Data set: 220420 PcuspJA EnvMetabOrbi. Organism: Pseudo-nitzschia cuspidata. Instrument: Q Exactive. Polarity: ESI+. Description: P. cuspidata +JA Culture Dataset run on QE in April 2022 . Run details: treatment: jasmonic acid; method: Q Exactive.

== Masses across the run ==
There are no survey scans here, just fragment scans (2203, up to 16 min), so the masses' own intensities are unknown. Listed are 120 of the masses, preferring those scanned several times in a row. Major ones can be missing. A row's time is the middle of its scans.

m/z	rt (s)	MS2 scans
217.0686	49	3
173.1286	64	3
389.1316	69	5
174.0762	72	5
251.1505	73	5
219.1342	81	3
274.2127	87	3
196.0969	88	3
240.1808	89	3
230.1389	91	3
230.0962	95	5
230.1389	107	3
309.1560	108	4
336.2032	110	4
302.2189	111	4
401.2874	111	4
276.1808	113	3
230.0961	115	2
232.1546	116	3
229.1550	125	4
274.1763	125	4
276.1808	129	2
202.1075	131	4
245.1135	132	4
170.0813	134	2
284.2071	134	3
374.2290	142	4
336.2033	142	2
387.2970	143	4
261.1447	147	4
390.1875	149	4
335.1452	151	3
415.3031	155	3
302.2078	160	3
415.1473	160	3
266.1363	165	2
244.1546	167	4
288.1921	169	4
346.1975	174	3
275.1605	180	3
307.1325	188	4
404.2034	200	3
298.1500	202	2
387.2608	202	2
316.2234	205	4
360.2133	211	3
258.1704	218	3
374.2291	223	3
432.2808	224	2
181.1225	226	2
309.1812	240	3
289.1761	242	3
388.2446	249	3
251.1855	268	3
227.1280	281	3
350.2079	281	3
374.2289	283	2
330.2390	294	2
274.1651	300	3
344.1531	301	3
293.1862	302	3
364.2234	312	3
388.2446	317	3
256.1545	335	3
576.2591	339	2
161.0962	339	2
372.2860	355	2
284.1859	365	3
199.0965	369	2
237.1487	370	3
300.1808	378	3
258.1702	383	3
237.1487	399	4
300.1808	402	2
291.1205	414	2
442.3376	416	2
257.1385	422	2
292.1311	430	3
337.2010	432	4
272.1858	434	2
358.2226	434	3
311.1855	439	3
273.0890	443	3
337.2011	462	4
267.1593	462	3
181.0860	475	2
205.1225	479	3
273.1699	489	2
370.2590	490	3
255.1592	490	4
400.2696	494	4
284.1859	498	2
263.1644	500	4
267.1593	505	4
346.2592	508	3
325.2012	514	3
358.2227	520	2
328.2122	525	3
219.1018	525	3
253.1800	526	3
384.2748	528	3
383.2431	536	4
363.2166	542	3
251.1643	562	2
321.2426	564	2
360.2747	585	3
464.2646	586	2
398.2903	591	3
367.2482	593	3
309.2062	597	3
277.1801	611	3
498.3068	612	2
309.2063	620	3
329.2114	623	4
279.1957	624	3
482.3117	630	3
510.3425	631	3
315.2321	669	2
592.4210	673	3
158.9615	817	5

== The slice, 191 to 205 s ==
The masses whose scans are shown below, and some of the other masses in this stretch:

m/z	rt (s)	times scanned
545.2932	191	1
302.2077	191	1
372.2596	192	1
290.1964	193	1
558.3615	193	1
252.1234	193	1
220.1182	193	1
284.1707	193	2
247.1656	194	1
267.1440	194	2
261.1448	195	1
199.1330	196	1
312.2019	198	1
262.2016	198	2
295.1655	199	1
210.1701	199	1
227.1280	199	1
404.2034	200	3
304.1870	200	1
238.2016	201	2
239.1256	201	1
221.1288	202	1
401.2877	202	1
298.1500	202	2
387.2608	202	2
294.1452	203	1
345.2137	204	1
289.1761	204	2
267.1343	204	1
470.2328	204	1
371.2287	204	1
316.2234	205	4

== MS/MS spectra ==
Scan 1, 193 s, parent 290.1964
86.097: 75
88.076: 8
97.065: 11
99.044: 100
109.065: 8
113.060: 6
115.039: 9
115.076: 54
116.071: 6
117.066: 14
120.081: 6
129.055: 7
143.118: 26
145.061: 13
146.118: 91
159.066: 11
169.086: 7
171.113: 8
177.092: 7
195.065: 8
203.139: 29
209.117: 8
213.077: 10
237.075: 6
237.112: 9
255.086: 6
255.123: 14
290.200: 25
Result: Tentative composition C14H28NO5+. Confidence 0.57.
Peaks:
- 290.200: precursor
- 209.117: C12H17O3+
- 177.092: C11H13O2+
- 159.066: C7H11O4+
- 146.118: C7H16NO2+
- 129.055: C6H9O3+
- 120.081: C8H10N+
- 116.071: C5H10NO2+
- 115.076: C6H11O2+
- 115.039: C5H7O3+
- 113.060: C6H9O2+
- 109.065: C7H9O+
- 99.044: C5H7O2+
- 97.065: C6H9O+
- 88.076: C4H10NO+
- 86.097: C5H12N+

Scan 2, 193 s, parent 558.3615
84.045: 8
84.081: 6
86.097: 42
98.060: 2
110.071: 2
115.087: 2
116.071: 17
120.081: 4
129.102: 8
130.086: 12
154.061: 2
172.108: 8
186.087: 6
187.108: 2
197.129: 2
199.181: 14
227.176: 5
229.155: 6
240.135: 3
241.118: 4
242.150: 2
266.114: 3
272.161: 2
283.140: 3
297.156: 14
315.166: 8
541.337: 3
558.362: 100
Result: Tentative composition C25H48N7O7+. Confidence 0.54.
Peaks:
- 558.362: precursor
- 315.166: C13H23N4O5+
- 297.156: C13H21N4O4+
- 283.140: C12H19N4O4+
- 266.114: C12H16N3O4+
- 242.150: C11H20N3O3+
- 241.118: C11H17N2O4+
- 240.135: C11H18N3O3+
- 229.155: C11H21N2O3+
- 227.176: C12H23N2O2+
- 199.181: C11H23N2O+
- 197.129: C10H17N2O2+
- 187.108: C8H15N2O3+
- 186.087: C7H12N3O3+
- 172.108: C7H14N3O2+
- 154.061: C6H8N3O2+
- 130.086: C6H12NO2+
- 129.102: C6H13N2O+
- 120.081: C8H10N+
- 116.071: C5H10NO2+
- 115.087: C5H11N2O+
- 110.071: C5H8N3+
- 98.060: C5H8NO+
- 86.097: C5H12N+
- 84.081: C5H10N+
- 84.045: C4H6NO+

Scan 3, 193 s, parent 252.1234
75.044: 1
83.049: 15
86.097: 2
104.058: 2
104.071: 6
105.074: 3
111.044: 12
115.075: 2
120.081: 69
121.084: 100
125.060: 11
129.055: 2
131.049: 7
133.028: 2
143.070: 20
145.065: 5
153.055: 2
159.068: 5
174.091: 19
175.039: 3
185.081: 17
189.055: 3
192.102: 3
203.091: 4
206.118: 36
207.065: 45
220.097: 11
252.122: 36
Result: C13H18NO4+; most likely C13H17NO4 as [M+H]+. No structure assigned. Confidence 0.90.
Peaks:
- 252.122: precursor
- 220.097: C12H14NO3+
- 207.065: C11H11O4+
- 206.118: C12H16NO2+
- 185.081: C9H13O4+
- 174.091: C11H12NO+
- 145.065: C10H9O+
- 143.070: C7H11O3+
- 131.049: C9H7O+
- 125.060: C7H9O2+
- 120.081: C8H10N+
- 111.044: C6H7O2+
- 104.071: C4H10NO2+
- 83.049: C5H7O+

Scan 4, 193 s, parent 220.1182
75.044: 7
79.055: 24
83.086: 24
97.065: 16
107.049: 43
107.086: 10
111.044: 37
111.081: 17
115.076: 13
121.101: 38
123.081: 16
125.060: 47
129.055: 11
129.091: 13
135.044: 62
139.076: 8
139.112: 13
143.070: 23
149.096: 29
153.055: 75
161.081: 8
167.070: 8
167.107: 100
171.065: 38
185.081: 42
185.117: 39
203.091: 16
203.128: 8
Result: C9H18NO5+; most likely C9H14O5 as [M+NH4]+. No structure assigned. Confidence 0.94.
Peaks:
- 203.091: C9H15O5+
- 185.081: C9H13O4+
- 171.065: C8H11O4+
- 167.070: C9H11O3+
- 161.081: C7H13O4+
- 153.055: C8H9O3+
- 143.070: C7H11O3+
- 139.076: C8H11O2+
- 135.044: C8H7O2+
- 129.091: C7H13O2+
- 129.055: C6H9O3+
- 125.060: C7H9O2+
- 115.076: C6H11O2+
- 111.081: C7H11O+
- 111.044: C6H7O2+
- 107.086: C8H11+
- 107.049: C7H7O+
- 97.065: C6H9O+
- 83.086: C6H11+
- 79.055: C6H7+
- 75.044: C3H7O2+

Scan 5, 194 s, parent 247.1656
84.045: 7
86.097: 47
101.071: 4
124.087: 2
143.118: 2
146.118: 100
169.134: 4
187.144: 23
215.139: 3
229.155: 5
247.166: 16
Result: C11H23N2O4+; most likely C11H22N2O4 as [M+H]+. No structure assigned. Confidence 0.99. Likely class: Carboxylic acids and derivatives.
Peaks:
- 247.166: precursor
- 229.155: C11H21N2O3+
- 187.144: C9H19N2O2+
- 146.118: C7H16NO2+
- 101.071: C4H9N2O+
- 86.097: C5H12N+
- 84.045: C4H6NO+
Structure candidates for C11H22N2O4 [M+H]+, most likely first:
- CCC(C)C(NC(=O)C(N)C(C)O)C(=O)OC (in silico) (0.07)
- COC(=O)C(CC(C)C)NC(=O)C(N)C(C)O (in silico) (0.06)
- not listed (0.87)

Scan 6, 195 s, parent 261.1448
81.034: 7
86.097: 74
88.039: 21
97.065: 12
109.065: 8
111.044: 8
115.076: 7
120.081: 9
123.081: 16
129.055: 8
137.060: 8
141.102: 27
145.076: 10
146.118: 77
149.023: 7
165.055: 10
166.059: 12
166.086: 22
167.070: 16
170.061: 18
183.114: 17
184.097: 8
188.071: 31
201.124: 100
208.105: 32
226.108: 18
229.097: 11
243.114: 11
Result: Tentative composition C11H21N2O5+. Confidence 0.68.
Peaks:
- 226.108: C11H16NO4+
- 201.124: C9H17N2O3+
- 184.097: C9H14NO3+
- 167.070: C9H11O3+
- 166.086: C9H12NO2+
- 165.055: C9H9O3+
- 146.118: C7H16NO2+
- 145.076: C9H9N2+
- 141.102: C7H13N2O+
- 137.060: C8H9O2+
- 129.055: C6H9O3+
- 120.081: C8H10N+
- 115.076: C6H11O2+
- 111.044: C6H7O2+
- 109.065: C7H9O+
- 97.065: C6H9O+
- 88.039: C3H6NO2+
- 86.097: C5H12N+
- 81.034: C5H5O+
Structure candidates for C11H20N2O5 [M+H]+, most likely first:
- COC(=O)C(CC(C)C)NC(=O)C(N)CC(=O)O (0.20)
- CCC(C)C(NC(=O)C(N)CC(=O)O)C(=O)OC (0.08)
- CCCCC(NC(=O)C(N)CC(=O)O)C(=O)OC (0.08)
- CCCC(COC(C)=O)NC(=O)C(N)CC(=O)O (0.03)
- not listed (0.61)

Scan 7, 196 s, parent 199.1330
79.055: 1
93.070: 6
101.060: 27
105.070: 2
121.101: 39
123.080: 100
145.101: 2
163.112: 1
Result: Ion formula C11H19O3+; adduct and structure open. Confidence 1.00.
Peaks:
- 101.060: C5H9O2+
- 93.070: C7H9+

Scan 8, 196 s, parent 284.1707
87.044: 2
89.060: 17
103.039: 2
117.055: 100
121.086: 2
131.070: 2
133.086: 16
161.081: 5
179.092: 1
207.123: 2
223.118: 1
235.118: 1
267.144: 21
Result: Tentatively COC(=O)COCCOCCOCCOCCO (C11H22O7, [M+NH4]+). Confidence 0.69.
Peaks:
- 267.144: C11H23O7+
- 117.055: C5H9O3+
- 89.060: C4H9O2+
Structure candidates for C11H22O7 [M+NH4]+, most likely first:
- COC(=O)COCCOCCOCCOCCO (0.69)
- not listed (0.31)

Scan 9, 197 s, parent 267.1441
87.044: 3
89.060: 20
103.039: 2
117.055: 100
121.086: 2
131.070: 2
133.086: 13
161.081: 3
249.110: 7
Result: Elutes with scan 8, and together they fit one molecule, C11H22O7, as [M+NH4]+ there and [M+H]+ here. So this ion is probably C11H23O7+.
Peaks:
- 117.055: C5H9O3+
- 89.060: C4H9O2+

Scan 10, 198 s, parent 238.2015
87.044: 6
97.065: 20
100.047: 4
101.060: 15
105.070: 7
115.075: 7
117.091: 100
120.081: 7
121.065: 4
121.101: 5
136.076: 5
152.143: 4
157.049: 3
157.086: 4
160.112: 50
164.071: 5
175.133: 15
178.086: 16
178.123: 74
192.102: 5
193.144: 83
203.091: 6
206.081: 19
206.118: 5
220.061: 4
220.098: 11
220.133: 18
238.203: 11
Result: Tentative composition C11H28NO4+. This ion alone may not settle the call. Confidence 0.72.
Peaks:
- 238.203: precursor
- 193.144: C9H21O4+
- 175.133: C9H19O3+
- 117.091: C6H13O2+
- 115.075: C6H11O2+
- 105.070: C8H9+
- 101.060: C5H9O2+
- 97.065: C6H9O+
- 87.044: C4H7O2+

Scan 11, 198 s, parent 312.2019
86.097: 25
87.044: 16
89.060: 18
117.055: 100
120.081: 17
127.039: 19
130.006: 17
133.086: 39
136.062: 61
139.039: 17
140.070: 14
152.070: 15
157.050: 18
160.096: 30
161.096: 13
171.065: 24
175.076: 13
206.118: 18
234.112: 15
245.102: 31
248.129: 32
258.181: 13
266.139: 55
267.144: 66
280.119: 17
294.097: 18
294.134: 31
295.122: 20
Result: Tentative composition C13H30NO7+. This scan alone may not settle the call. Confidence 0.75.
Peaks:
- 267.144: C11H23O7+
- 171.065: C8H11O4+
- 161.096: C11H13O+
- 160.096: C7H14NO3+
- 157.050: C7H9O4+
- 152.070: C8H10NO2+
- 139.039: C7H7O3+
- 127.039: C6H7O3+
- 117.055: C5H9O3+
- 89.060: C4H9O2+
- 87.044: C4H7O2+

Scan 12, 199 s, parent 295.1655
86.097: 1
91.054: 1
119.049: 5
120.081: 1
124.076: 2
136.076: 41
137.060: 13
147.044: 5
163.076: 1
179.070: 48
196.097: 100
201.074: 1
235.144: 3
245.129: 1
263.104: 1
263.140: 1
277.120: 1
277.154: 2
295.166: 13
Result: C15H23N2O4+; most likely C15H22N2O4 as [M+H]+. No structure assigned. Confidence 0.98.
Peaks:
- 295.166: precursor
- 196.097: C10H14NO3+
- 179.070: C10H11O3+
- 147.044: C9H7O2+
- 137.060: C8H9O2+
- 136.076: C8H10NO+
- 119.049: C8H7O+
Structure candidates for C15H22N2O4 [M+H]+, most likely first:
- COC(=O)C(Cc1ccc(O)cc1)NC(=O)C(N)C(C)C (0.18)
- not listed (0.82)

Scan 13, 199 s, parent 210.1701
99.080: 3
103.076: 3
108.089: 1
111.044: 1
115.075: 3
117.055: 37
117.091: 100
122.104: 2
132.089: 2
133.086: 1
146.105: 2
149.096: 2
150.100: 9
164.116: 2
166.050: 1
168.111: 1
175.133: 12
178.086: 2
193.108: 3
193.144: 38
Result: C9H24NO4+; most likely C9H20O4 as [M+NH4]+. No structure assigned. Confidence 0.96.
Peaks:
- 193.144: C9H21O4+
- 175.133: C9H19O3+
- 117.091: C6H13O2+

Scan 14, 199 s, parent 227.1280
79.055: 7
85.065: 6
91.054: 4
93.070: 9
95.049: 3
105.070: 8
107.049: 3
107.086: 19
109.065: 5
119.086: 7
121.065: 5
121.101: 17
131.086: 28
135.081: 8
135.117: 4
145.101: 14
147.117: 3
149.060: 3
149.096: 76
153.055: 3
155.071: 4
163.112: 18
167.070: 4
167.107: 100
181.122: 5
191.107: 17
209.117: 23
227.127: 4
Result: C12H19O4+; most likely C12H18O4 as [M+H]+. No structure assigned. Confidence 0.82.
Peaks:
- 227.127: precursor
- 209.117: C12H17O3+
- 191.107: C12H15O2+
- 181.122: C11H17O2+
- 167.107: C10H15O2+
- 167.070: C9H11O3+
- 163.112: C11H15O+
- 149.096: C10H13O+
- 145.101: C11H13+
- 135.117: C10H15+
- 135.081: C9H11O+
- 131.086: C10H11+
- 121.065: C8H9O+
- 119.086: C9H11+
- 109.065: C7H9O+
- 107.086: C8H11+
- 105.070: C8H9+
- 93.070: C7H9+
- 85.065: C5H9O+
- 79.055: C6H7+

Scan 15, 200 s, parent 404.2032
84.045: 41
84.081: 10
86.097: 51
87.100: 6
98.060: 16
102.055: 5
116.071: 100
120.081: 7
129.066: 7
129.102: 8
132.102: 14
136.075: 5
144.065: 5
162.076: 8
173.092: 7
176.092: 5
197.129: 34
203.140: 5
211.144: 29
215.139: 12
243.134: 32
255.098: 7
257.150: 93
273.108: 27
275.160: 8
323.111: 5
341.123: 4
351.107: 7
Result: C17H30N3O8+; most likely C17H29N3O8 as [M+H]+. No structure assigned. Confidence 0.98.
Peaks:
- 275.160: C12H23N2O5+
- 273.108: C11H17N2O6+
- 257.150: C12H21N2O4+
- 255.098: C11H15N2O5+
- 243.134: C11H19N2O4+
- 215.139: C10H19N2O3+
- 211.144: C11H19N2O2+
- 203.140: C9H19N2O3+
- 197.129: C10H17N2O2+
- 176.092: C7H14NO4+
- 173.092: C7H13N2O3+
- 162.076: C6H12NO4+
- 144.065: C6H10NO3+
- 136.075: C8H10NO+
- 132.102: C6H14NO2+
- 129.102: C6H13N2O+
- 129.066: C5H9N2O2+
- 120.081: C8H10N+
- 116.071: C5H10NO2+
- 102.055: C4H8NO2+
- 98.060: C5H8NO+
- 86.097: C5H12N+
- 84.081: C5H10N+
- 84.045: C4H6NO+

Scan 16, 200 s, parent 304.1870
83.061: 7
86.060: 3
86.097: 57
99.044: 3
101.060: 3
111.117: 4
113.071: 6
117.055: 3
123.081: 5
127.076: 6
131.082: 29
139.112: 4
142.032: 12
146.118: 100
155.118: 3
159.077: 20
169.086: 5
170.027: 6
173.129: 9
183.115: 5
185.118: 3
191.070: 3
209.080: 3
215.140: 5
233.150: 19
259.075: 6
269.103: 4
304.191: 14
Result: C13H26N3O5+; most likely C13H25N3O5 as [M+H]+. No structure assigned. Confidence 0.81.
Peaks:
- 233.150: C10H21N2O4+
- 215.140: C10H19N2O3+
- 173.129: C8H17N2O2+
- 169.086: C9H13O3+
- 159.077: C6H11N2O3+
- 146.118: C7H16NO2+
- 131.082: C5H11N2O2+
- 127.076: C7H11O2+
- 113.071: C5H9N2O+
- 111.117: C8H15+
- 86.097: C5H12N+
- 83.061: C4H7N2+

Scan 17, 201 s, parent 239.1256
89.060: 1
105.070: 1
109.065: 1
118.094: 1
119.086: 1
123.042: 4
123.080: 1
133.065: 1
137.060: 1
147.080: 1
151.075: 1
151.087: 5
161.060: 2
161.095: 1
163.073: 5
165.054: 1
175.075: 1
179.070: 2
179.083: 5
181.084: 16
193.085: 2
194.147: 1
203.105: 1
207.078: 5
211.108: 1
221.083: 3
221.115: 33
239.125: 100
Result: Tentative composition C11H20NaO4+. Confidence 0.59.
Peaks:
- 239.125: precursor
- 221.115: C11H18NaO3+
- 181.084: C8H14NaO3+
- 163.073: C8H12NaO2+
- 161.095: C11H13O+
- 151.075: C9H11O2+
- 133.065: C9H9O+
- 123.042: C5H8NaO2+

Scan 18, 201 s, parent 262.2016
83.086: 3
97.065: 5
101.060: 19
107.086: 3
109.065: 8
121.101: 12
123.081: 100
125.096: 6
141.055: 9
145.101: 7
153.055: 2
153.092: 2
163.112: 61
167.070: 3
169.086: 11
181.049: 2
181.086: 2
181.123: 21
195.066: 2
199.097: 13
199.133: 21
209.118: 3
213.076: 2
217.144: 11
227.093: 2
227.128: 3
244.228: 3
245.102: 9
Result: Tentative composition C13H28NO4+. Confidence 0.81.
Peaks:
- 217.144: C11H21O4+
- 199.133: C11H19O3+
- 181.123: C11H17O2+
- 163.112: C11H15O+
- 145.101: C11H13+
- 141.055: C7H9O3+
- 125.096: C8H13O+
- 109.065: C7H9O+
- 101.060: C5H9O2+
- 97.065: C6H9O+

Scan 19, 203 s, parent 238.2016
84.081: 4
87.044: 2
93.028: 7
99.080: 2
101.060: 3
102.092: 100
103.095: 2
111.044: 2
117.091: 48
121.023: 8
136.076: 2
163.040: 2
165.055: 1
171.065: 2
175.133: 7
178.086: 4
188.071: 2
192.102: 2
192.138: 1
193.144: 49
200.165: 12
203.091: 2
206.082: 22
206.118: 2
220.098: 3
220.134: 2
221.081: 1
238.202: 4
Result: Tentative composition C11H28NO4+. This spectrum alone may not be enough to confirm it. Confidence 0.73.
Peaks:
- 238.202: precursor
- 193.144: C9H21O4+
- 175.133: C9H19O3+
- 117.091: C6H13O2+

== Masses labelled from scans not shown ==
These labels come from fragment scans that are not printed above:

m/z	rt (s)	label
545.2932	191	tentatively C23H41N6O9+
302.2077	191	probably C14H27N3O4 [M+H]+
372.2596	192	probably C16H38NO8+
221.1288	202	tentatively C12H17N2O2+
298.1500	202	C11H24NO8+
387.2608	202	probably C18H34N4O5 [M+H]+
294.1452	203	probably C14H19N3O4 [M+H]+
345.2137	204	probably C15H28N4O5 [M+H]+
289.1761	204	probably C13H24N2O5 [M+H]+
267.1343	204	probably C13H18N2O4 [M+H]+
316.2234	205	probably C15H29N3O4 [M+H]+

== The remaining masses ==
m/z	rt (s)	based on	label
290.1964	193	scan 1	tentatively C14H28NO5+
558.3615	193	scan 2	tentatively C25H48N7O7+
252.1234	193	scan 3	probably C13H17NO4 [M+H]+
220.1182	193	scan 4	probably C9H14O5 [M+NH4]+
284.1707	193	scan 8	tentatively COC(=O)COCCOCCOCCOCCO, C11H22O7 [M+NH4]+, usually a lab contaminant
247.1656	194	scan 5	probably C11H22N2O4 [M+H]+
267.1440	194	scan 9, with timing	probably [M+H]+ of the molecule that gives 284.1707 (tentatively COC(=O)COCCOCCOCCOCCO), usually a lab contaminant
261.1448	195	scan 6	tentatively C11H21N2O5+
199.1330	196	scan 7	C11H19O3+
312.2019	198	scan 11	tentatively C13H30NO7+
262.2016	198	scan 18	tentatively C13H28NO4+
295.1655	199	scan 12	probably C15H22N2O4 [M+H]+
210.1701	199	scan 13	probably C9H20O4 [M+NH4]+
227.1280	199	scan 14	probably C12H18O4 [M+H]+
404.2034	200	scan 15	probably C17H29N3O8 [M+H]+
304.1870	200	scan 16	probably C13H25N3O5 [M+H]+
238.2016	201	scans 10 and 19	tentatively C11H28NO4+
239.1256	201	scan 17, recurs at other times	tentatively C11H20NaO4+ (perhaps background, or a peak's tail)
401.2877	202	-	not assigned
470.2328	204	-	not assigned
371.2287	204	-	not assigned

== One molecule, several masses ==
- At 193 s, 2 masses probably come from one molecule, tentatively COC(=O)COCCOCCOCCOCCO (C11H22O7), usually a lab contaminant: 284.1707 [M+NH4]+ and 267.1440 [M+H]+.